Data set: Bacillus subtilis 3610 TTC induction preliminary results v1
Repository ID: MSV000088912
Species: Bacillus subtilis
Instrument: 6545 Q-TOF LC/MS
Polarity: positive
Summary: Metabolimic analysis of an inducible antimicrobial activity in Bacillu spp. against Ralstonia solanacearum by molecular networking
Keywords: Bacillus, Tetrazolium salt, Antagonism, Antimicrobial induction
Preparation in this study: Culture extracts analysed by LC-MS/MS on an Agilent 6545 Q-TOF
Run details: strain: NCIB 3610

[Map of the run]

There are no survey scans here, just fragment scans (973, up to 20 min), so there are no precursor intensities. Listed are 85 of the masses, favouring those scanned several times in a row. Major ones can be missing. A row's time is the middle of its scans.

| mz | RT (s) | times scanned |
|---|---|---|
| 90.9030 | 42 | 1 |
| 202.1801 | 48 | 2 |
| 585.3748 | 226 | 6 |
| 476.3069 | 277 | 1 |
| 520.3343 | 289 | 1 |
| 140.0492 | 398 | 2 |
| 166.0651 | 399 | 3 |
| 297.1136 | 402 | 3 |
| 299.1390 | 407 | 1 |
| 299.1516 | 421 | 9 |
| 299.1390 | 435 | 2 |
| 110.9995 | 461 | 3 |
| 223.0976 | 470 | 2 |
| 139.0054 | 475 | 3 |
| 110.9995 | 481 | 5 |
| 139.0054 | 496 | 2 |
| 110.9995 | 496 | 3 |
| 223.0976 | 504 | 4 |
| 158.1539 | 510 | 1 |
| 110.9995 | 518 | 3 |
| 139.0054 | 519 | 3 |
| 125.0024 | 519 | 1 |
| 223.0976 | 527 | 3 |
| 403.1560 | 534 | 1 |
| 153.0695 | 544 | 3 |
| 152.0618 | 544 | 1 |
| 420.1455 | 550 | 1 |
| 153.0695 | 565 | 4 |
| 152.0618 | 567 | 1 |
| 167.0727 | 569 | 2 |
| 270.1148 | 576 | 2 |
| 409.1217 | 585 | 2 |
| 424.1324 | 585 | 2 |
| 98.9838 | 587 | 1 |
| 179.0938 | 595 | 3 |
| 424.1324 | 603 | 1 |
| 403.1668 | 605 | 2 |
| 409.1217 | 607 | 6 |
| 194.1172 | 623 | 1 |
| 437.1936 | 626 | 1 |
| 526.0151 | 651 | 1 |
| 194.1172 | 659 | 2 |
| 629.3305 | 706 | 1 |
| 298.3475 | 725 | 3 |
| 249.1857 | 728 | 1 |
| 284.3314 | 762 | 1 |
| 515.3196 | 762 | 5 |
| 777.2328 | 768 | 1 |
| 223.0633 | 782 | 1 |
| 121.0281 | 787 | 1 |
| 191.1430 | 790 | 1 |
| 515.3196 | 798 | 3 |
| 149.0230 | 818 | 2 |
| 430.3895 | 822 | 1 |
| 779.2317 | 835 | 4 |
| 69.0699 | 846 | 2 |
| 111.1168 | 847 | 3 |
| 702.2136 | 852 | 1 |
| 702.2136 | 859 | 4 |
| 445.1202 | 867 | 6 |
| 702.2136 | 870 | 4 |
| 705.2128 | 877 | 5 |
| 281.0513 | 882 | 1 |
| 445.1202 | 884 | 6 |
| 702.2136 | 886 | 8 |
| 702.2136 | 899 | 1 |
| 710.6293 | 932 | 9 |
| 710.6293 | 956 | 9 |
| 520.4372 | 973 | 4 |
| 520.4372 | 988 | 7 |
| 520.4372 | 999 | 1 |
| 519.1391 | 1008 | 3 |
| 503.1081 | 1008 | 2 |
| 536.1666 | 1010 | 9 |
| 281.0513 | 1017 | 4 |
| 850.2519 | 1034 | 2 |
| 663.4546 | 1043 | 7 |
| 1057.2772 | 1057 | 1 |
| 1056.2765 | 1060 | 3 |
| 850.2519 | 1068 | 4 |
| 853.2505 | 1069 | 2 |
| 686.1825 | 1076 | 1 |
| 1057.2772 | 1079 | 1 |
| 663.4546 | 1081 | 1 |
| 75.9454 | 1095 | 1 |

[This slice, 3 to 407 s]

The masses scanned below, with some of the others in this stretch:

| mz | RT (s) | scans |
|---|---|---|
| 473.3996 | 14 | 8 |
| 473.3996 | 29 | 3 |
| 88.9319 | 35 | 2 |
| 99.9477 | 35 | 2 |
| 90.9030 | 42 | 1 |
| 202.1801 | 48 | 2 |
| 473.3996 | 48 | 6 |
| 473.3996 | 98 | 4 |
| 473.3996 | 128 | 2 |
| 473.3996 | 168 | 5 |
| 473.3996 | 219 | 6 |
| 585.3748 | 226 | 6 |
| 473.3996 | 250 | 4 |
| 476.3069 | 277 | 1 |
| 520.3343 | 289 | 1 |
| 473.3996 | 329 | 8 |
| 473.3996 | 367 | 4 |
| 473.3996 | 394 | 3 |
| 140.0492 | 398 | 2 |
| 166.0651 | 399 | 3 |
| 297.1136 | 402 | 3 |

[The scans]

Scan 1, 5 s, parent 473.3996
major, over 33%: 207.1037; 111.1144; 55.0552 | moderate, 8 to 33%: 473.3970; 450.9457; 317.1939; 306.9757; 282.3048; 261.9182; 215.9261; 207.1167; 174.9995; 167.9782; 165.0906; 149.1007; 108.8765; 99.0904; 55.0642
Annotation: Tentative composition C31H53O3+. Much of the strong signal is not assigned to this ion.

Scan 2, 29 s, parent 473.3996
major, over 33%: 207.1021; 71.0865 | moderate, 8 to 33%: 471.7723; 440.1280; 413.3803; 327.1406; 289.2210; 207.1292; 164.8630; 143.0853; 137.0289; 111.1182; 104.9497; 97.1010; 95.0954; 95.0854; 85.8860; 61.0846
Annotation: [M+H]+ of C31H52O3; a weak lead is alpha-TOCHOPHERYL ACETATE, CC(=O)Oc1c(C)c(C)c2c(c1C)CCC(C)(CCCC(C)CCCC(C)CCCC(C)C)O2 or something close to it.
Assigned peaks: 71.0865 = C5H11+; 95.0854 = C7H11+; 97.1010 = C7H13+; 143.0853 = C11H11+; 207.1021 = C12H15O3+

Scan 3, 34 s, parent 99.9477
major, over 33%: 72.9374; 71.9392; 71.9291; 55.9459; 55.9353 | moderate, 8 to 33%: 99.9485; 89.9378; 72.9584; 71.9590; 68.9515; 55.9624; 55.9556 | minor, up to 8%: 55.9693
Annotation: Reads as inorganic or metal-containing ion.

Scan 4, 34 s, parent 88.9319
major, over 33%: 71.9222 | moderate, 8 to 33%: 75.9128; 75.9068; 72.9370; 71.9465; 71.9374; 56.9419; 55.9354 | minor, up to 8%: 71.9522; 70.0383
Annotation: Reads as inorganic or metal-containing ion. A better scan would help confirm this.

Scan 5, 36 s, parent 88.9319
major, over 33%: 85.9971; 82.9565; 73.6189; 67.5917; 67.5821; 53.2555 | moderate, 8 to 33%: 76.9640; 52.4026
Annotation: Reads as inorganic or metal-containing ion. A better scan would help confirm this.

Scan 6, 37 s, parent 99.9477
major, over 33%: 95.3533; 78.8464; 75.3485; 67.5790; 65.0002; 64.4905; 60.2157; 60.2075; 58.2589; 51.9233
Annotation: Reads as inorganic or metal-containing ion. A better scan would help confirm this.

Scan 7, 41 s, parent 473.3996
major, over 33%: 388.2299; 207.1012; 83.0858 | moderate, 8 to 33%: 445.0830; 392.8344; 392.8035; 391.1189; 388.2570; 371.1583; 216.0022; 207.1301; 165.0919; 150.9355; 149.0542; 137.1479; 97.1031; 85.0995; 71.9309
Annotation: [M+H]+ of C31H52O3: alpha-TOCHOPHERYL ACETATE, CC(=O)Oc1c(C)c(C)c2c(c1C)CCC(C)(CCCC(C)CCCC(C)CCCC(C)C)O2, or an isomer much like it. Likely class: Prenol lipids.
Assigned peaks: 83.0858 = C6H11+; 165.0919 = C10H13O2+; 207.1012 = C12H15O3+
Candidates for C31H52O3 [M+H]+, with the chance of each: alpha-TOCHOPHERYL ACETATE, CC(=O)Oc1c(C)c(C)c2c(c1C)CCC(C)(CCCC(C)CCCC(C)CCCC(C)C)O2: 0.44; CC(=O)Oc1c(C)c(C)c2c(c1C)CCC(C)(CCCCC(C)CCCC(C)CCC(C)C)O2: 0.10; CCCCCCCCCCCCCCCCC1(C)CCc2c(C)c(OC(C)=O)c(C)c(C)c2O1: 0.08; CCC(CCCC(C)CCCC(C)C)CCC1(C)CCc2c(C)c(OC(C)=O)c(C)c(C)c2O1: 0.05; other: 0.33

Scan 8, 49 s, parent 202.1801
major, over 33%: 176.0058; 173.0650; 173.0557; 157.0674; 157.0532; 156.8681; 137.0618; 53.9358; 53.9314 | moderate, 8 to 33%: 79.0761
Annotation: Composition C11H24NO2+; not identified further. Much of the strong signal is not assigned to this ion.

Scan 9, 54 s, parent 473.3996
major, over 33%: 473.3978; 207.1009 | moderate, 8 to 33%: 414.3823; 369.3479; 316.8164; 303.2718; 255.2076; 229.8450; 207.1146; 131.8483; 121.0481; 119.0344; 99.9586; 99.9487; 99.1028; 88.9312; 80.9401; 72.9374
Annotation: [M+H]+ of C31H52O3; a weak lead is alpha-TOCHOPHERYL ACETATE, CC(=O)Oc1c(C)c(C)c2c(c1C)CCC(C)(CCCC(C)CCCC(C)CCCC(C)C)O2 or something close to it. Much of the strong signal is not assigned to this ion.

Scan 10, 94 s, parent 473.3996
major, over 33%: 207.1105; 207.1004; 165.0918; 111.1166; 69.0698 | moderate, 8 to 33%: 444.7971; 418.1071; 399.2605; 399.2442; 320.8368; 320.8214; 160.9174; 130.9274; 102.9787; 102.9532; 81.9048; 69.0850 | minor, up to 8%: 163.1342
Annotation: [M+H]+ of C31H52O3: alpha-TOCHOPHERYL ACETATE, CC(=O)Oc1c(C)c(C)c2c(c1C)CCC(C)(CCCC(C)CCCC(C)CCCC(C)C)O2, or an isomer much like it. Likely class: Prenol lipids.
Assigned peaks: 69.0698 = C5H9+; 111.1166 = C8H15+; 165.0918 = C10H13O2+; 207.1004 = C12H15O3+
Candidates for C31H52O3 [M+H]+, with the chance of each: alpha-TOCHOPHERYL ACETATE, CC(=O)Oc1c(C)c(C)c2c(c1C)CCC(C)(CCCC(C)CCCC(C)CCCC(C)C)O2: 0.44; CC(=O)Oc1c(C)c(C)c2c(c1C)CCC(C)(CCCCC(C)CCCC(C)CCC(C)C)O2: 0.13; CCC(CCCC(C)CCCC(C)C)CCC1(C)CCc2c(C)c(OC(C)=O)c(C)c(C)c2O1: 0.05; CCC(C)CCCC(C)CCCC(C)CCC1(C)CCc2c(C)c(OC(C)=O)c(C)c(C)c2O1: 0.03; other: 0.35

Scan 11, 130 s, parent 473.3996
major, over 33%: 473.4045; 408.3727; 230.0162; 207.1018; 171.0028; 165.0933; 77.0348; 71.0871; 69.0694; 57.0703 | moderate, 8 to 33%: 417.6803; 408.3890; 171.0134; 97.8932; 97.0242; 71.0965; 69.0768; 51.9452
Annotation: No formula scored well. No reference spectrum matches.

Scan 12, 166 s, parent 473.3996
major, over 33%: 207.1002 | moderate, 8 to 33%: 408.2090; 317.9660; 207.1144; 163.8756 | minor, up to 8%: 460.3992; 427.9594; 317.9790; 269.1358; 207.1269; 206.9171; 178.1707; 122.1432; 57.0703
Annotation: [M+H]+ of C31H52O3; a weak lead is alpha-TOCHOPHERYL ACETATE, CC(=O)Oc1c(C)c(C)c2c(c1C)CCC(C)(CCCC(C)CCCC(C)CCCC(C)C)O2 or something close to it. Likely class: Prenol lipids.
Assigned peaks: 57.0703 = C4H9+; 207.1002 = C12H15O3+

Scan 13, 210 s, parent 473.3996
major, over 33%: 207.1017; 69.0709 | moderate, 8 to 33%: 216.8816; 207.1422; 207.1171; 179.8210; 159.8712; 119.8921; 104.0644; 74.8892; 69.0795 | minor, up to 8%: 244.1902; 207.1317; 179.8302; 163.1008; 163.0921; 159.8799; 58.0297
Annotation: [M+H]+ of C31H52O3: alpha-TOCHOPHERYL ACETATE, CC(=O)Oc1c(C)c(C)c2c(c1C)CCC(C)(CCCC(C)CCCC(C)CCCC(C)C)O2, or an isomer much like it.
Assigned peaks: 207.1017 = C12H15O3+; 207.1171 = C16H15+
Candidates for C31H52O3 [M+H]+, with the chance of each: alpha-TOCHOPHERYL ACETATE, CC(=O)Oc1c(C)c(C)c2c(c1C)CCC(C)(CCCC(C)CCCC(C)CCCC(C)C)O2: 0.44; CC(=O)Oc1c(C)c(C)c(O)c(CC=C(C)CCCC(C)CCCC(C)CCCC(C)C)c1C (in silico): 0.03; other: 0.53

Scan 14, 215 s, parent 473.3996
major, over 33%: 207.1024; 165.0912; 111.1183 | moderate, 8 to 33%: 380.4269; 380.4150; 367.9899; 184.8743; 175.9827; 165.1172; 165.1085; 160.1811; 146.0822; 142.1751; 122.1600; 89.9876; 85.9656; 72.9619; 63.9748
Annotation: [M+H]+ of C31H52O3; a weak lead is alpha-TOCHOPHERYL ACETATE, CC(=O)Oc1c(C)c(C)c2c(c1C)CCC(C)(CCCC(C)CCCC(C)CCCC(C)C)O2 or something close to it. Much of the strong signal is not assigned to this ion.

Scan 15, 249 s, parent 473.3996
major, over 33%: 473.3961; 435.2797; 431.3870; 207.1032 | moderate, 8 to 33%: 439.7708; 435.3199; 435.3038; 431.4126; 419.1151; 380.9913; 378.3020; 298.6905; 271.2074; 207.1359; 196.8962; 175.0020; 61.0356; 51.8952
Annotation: Composition C31H53O3+; not identified further. Much of the strong signal is not assigned to this ion.

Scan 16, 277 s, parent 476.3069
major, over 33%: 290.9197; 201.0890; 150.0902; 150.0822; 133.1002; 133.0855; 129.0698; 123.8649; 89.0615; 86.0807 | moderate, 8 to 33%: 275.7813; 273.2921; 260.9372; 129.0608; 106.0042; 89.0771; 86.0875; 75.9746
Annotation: Tentative composition C20H46NO11+. Much of the strong signal is not assigned to this ion.

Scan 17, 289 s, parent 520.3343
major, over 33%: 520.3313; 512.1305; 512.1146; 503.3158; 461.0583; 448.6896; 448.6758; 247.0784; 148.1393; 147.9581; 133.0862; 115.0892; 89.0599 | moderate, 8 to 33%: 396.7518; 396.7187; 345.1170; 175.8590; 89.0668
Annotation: Tentative composition C22H50NO12+. Much of the strong signal is not assigned to this ion.

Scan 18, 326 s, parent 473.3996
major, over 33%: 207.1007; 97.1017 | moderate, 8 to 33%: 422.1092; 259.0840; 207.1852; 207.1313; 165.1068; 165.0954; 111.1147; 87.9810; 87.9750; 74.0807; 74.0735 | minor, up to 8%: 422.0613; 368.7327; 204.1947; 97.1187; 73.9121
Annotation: [M+H]+ of C31H52O3: alpha-TOCHOPHERYL ACETATE, CC(=O)Oc1c(C)c(C)c2c(c1C)CCC(C)(CCCC(C)CCCC(C)CCCC(C)C)O2, or an isomer much like it. Likely class: Prenol lipids.
Assigned peaks: 97.1017 = C7H13+; 207.1007 = C12H15O3+
Candidates for C31H52O3 [M+H]+, with the chance of each: alpha-TOCHOPHERYL ACETATE, CC(=O)Oc1c(C)c(C)c2c(c1C)CCC(C)(CCCC(C)CCCC(C)CCCC(C)C)O2: 0.44; CC(=O)Oc1c(C)c(C)c2c(c1C)CCC(C)(CCCCC(C)CCCC(C)CCC(C)C)O2: 0.07; CCCCCCCCCCCCCCCCC1(C)CCc2c(C)c(OC(C)=O)c(C)c(C)c2O1: 0.06; CCC(CCCC(C)CCCC(C)C)CCC1(C)CCc2c(C)c(OC(C)=O)c(C)c(C)c2O1: 0.05; CC(=O)Oc1c(C)c(C)c(O)c(CC=C(C)CCCC(C)CCCC(C)CCCC(C)C)c1C (in silico): 0.03; other: 0.35

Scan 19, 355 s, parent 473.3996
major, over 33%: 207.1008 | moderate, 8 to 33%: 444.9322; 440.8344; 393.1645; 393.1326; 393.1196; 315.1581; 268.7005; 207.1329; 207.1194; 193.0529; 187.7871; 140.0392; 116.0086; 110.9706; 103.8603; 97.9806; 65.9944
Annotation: [M+H]+ of C31H52O3; a weak lead is alpha-TOCHOPHERYL ACETATE, CC(=O)Oc1c(C)c(C)c2c(c1C)CCC(C)(CCCC(C)CCCC(C)CCCC(C)C)O2 or something close to it. Much of the strong signal is not assigned to this ion.

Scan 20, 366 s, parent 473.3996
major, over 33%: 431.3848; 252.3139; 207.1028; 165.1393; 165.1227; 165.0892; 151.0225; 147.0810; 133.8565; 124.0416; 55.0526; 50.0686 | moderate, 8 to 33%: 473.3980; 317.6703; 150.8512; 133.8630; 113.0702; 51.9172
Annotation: Composition C31H53O3+; not identified further. A better scan would help confirm this. Much of the strong signal is not assigned to this ion.

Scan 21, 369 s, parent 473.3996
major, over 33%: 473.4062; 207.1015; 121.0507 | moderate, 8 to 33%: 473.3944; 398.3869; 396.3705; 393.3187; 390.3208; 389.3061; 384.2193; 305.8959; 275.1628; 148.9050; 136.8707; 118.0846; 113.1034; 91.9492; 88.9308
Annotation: [M+H]+ of C31H52O3; a weak lead is alpha-TOCHOPHERYL ACETATE, CC(=O)Oc1c(C)c(C)c2c(c1C)CCC(C)(CCCC(C)CCCC(C)CCCC(C)C)O2 or something close to it. Much of the strong signal is not assigned to this ion.

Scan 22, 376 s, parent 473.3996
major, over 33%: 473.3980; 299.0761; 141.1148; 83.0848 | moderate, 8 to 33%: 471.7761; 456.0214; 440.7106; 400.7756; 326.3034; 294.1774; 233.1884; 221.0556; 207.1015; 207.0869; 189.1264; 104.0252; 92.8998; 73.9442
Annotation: Composition C31H53O3+; not identified further. A better scan would help confirm this. Much of the strong signal is not assigned to this ion.

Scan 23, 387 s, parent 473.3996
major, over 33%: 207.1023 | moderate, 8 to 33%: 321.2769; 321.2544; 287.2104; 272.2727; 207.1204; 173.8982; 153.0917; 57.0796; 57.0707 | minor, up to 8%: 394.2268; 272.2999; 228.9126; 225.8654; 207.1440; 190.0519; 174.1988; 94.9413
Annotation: [M+H]+ of C31H52O3; a weak lead is alpha-TOCHOPHERYL ACETATE, CC(=O)Oc1c(C)c(C)c2c(c1C)CCC(C)(CCCC(C)CCCC(C)CCCC(C)C)O2 or something close to it. Likely class: Prenol lipids.
Assigned peaks: 57.0707 = C4H9+; 153.0917 = C9H13O2+; 207.1023 = C12H15O3+; 321.2769 = C21H37O2+

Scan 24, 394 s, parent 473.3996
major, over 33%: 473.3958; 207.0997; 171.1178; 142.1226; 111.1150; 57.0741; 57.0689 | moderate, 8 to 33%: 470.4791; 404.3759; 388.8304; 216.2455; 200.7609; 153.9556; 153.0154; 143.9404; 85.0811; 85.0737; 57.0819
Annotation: Composition C31H53O3+; not identified further. Much of the strong signal is not assigned to this ion.

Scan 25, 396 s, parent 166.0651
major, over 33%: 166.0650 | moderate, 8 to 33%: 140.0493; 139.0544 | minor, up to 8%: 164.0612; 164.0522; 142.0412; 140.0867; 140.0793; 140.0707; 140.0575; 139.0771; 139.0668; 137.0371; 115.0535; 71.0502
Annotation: Likely formula C12H7N ([M+H]+, ion C12H8N+).
Assigned peaks: 139.0544 = C11H7+ (HCN lost); 140.0493 = C10H6N+ (C2H2 lost)
Candidates for C12H7N [M+H]+, with the chance of each: 3,4-didehydro-9H-carbazole, c1ccc2[nH]c3ccccc3c2c#1: 0.09; 7,8-didehydro-9H-carbazole, c1ccc2c(c#1)[nH]c1ccccc12: 0.03; benzo[g]indole, C1=Cc2ccc3ccccc3c2N=1: 0.03; other: 0.85

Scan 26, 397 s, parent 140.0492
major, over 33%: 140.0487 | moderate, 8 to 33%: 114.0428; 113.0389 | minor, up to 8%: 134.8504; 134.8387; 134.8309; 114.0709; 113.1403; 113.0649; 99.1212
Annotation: Tentative composition C10H6N+.

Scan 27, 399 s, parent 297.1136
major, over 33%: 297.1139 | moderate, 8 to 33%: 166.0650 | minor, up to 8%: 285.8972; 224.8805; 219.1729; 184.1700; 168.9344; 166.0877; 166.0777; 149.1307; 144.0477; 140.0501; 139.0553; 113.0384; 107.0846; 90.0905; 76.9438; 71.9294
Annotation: No formula scored well. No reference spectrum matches.

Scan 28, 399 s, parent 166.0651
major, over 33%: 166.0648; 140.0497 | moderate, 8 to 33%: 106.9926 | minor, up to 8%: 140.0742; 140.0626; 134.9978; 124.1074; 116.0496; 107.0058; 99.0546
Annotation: Likely formula C12H7N ([M+H]+, ion C12H8N+). A better scan would help confirm this.
Assigned peaks: 116.0496 = C8H6N+ (C4H2 lost); 140.0497 = C10H6N+ (C2H2 lost); 140.0626 = C11H8+•; 166.0648 = precursor
Candidates for C12H7N [M+H]+, with the chance of each: 3,4-didehydro-9H-carbazole, c1ccc2[nH]c3ccccc3c2c#1: 0.07; 7,8-didehydro-9H-carbazole, c1ccc2c(c#1)[nH]c1ccccc12: 0.03; benzo[g]indole, C1=Cc2ccc3ccccc3c2N=1: 0.03; other: 0.87

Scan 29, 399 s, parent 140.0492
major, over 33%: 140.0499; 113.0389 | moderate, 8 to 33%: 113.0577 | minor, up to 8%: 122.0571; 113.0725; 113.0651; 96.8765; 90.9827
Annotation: Losses from the precursor: HCN to 113.0389. Ranked ion formulas (unconfirmed): C10H6N+, score 0.82. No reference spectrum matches.

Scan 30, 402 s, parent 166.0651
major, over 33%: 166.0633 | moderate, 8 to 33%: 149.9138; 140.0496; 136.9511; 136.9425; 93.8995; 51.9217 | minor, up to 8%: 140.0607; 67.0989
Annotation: Tentative composition C12H8N+. A better scan would help confirm this.

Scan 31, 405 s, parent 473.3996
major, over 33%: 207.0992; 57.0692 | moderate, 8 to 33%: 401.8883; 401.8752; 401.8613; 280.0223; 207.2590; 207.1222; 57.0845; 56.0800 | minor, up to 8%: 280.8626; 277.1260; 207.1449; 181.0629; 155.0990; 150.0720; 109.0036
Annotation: Composition C31H53O3+; not identified further. Much of the strong signal is not assigned to this ion.

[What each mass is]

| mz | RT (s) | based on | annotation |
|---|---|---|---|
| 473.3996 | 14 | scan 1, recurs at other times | tentatively C31H53O3+ (the spectrum may be mixed) (perhaps background, or a peak's tail) |
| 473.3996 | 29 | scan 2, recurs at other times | tentatively alpha-TOCHOPHERYL ACETATE or an isomer, C31H52O3 [M+H]+ (perhaps background, or a peak's tail) |
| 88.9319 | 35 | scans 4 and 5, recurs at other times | probably an inorganic or metal-containing ion (perhaps background, or a peak's tail) |
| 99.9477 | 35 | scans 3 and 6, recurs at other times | probably an inorganic or metal-containing ion (perhaps background, or a peak's tail) |
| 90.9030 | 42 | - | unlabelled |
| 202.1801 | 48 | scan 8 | probably C11H24NO2+ (the spectrum may be mixed) |
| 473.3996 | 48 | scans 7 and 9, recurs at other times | alpha-TOCHOPHERYL ACETATE or an isomer, C31H52O3 [M+H]+ (perhaps background, or a peak's tail) |
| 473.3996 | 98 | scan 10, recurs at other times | alpha-TOCHOPHERYL ACETATE or an isomer, C31H52O3 [M+H]+ (perhaps background, or a peak's tail) |
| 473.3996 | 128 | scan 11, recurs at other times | unlabelled (perhaps background, or a peak's tail) |
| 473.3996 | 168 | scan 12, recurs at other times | tentatively alpha-TOCHOPHERYL ACETATE or an isomer, C31H52O3 [M+H]+ (perhaps background, or a peak's tail) |
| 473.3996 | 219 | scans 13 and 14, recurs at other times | alpha-TOCHOPHERYL ACETATE or an isomer, C31H52O3 [M+H]+ (perhaps background, or a peak's tail) |
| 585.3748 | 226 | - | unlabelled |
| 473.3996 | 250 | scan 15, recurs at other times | probably C31H53O3+ (the spectrum may be mixed) (perhaps background, or a peak's tail) |
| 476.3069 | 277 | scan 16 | tentatively C20H46NO11+ (the spectrum may be mixed) |
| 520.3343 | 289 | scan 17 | tentatively C22H50NO12+ (the spectrum may be mixed) |
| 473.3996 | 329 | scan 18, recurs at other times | alpha-TOCHOPHERYL ACETATE or an isomer, C31H52O3 [M+H]+ (perhaps background, or a peak's tail) |
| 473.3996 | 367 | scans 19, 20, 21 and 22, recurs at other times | tentatively alpha-TOCHOPHERYL ACETATE or an isomer, C31H52O3 [M+H]+ (the spectrum may be mixed) (perhaps background, or a peak's tail) |
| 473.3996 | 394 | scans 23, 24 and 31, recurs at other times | tentatively alpha-TOCHOPHERYL ACETATE or an isomer, C31H52O3 [M+H]+ (perhaps background, or a peak's tail) |
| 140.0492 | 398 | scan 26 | tentatively C10H6N+ |
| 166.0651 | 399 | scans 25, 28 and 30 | probably C12H7N [M+H]+ |
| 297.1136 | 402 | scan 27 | unlabelled |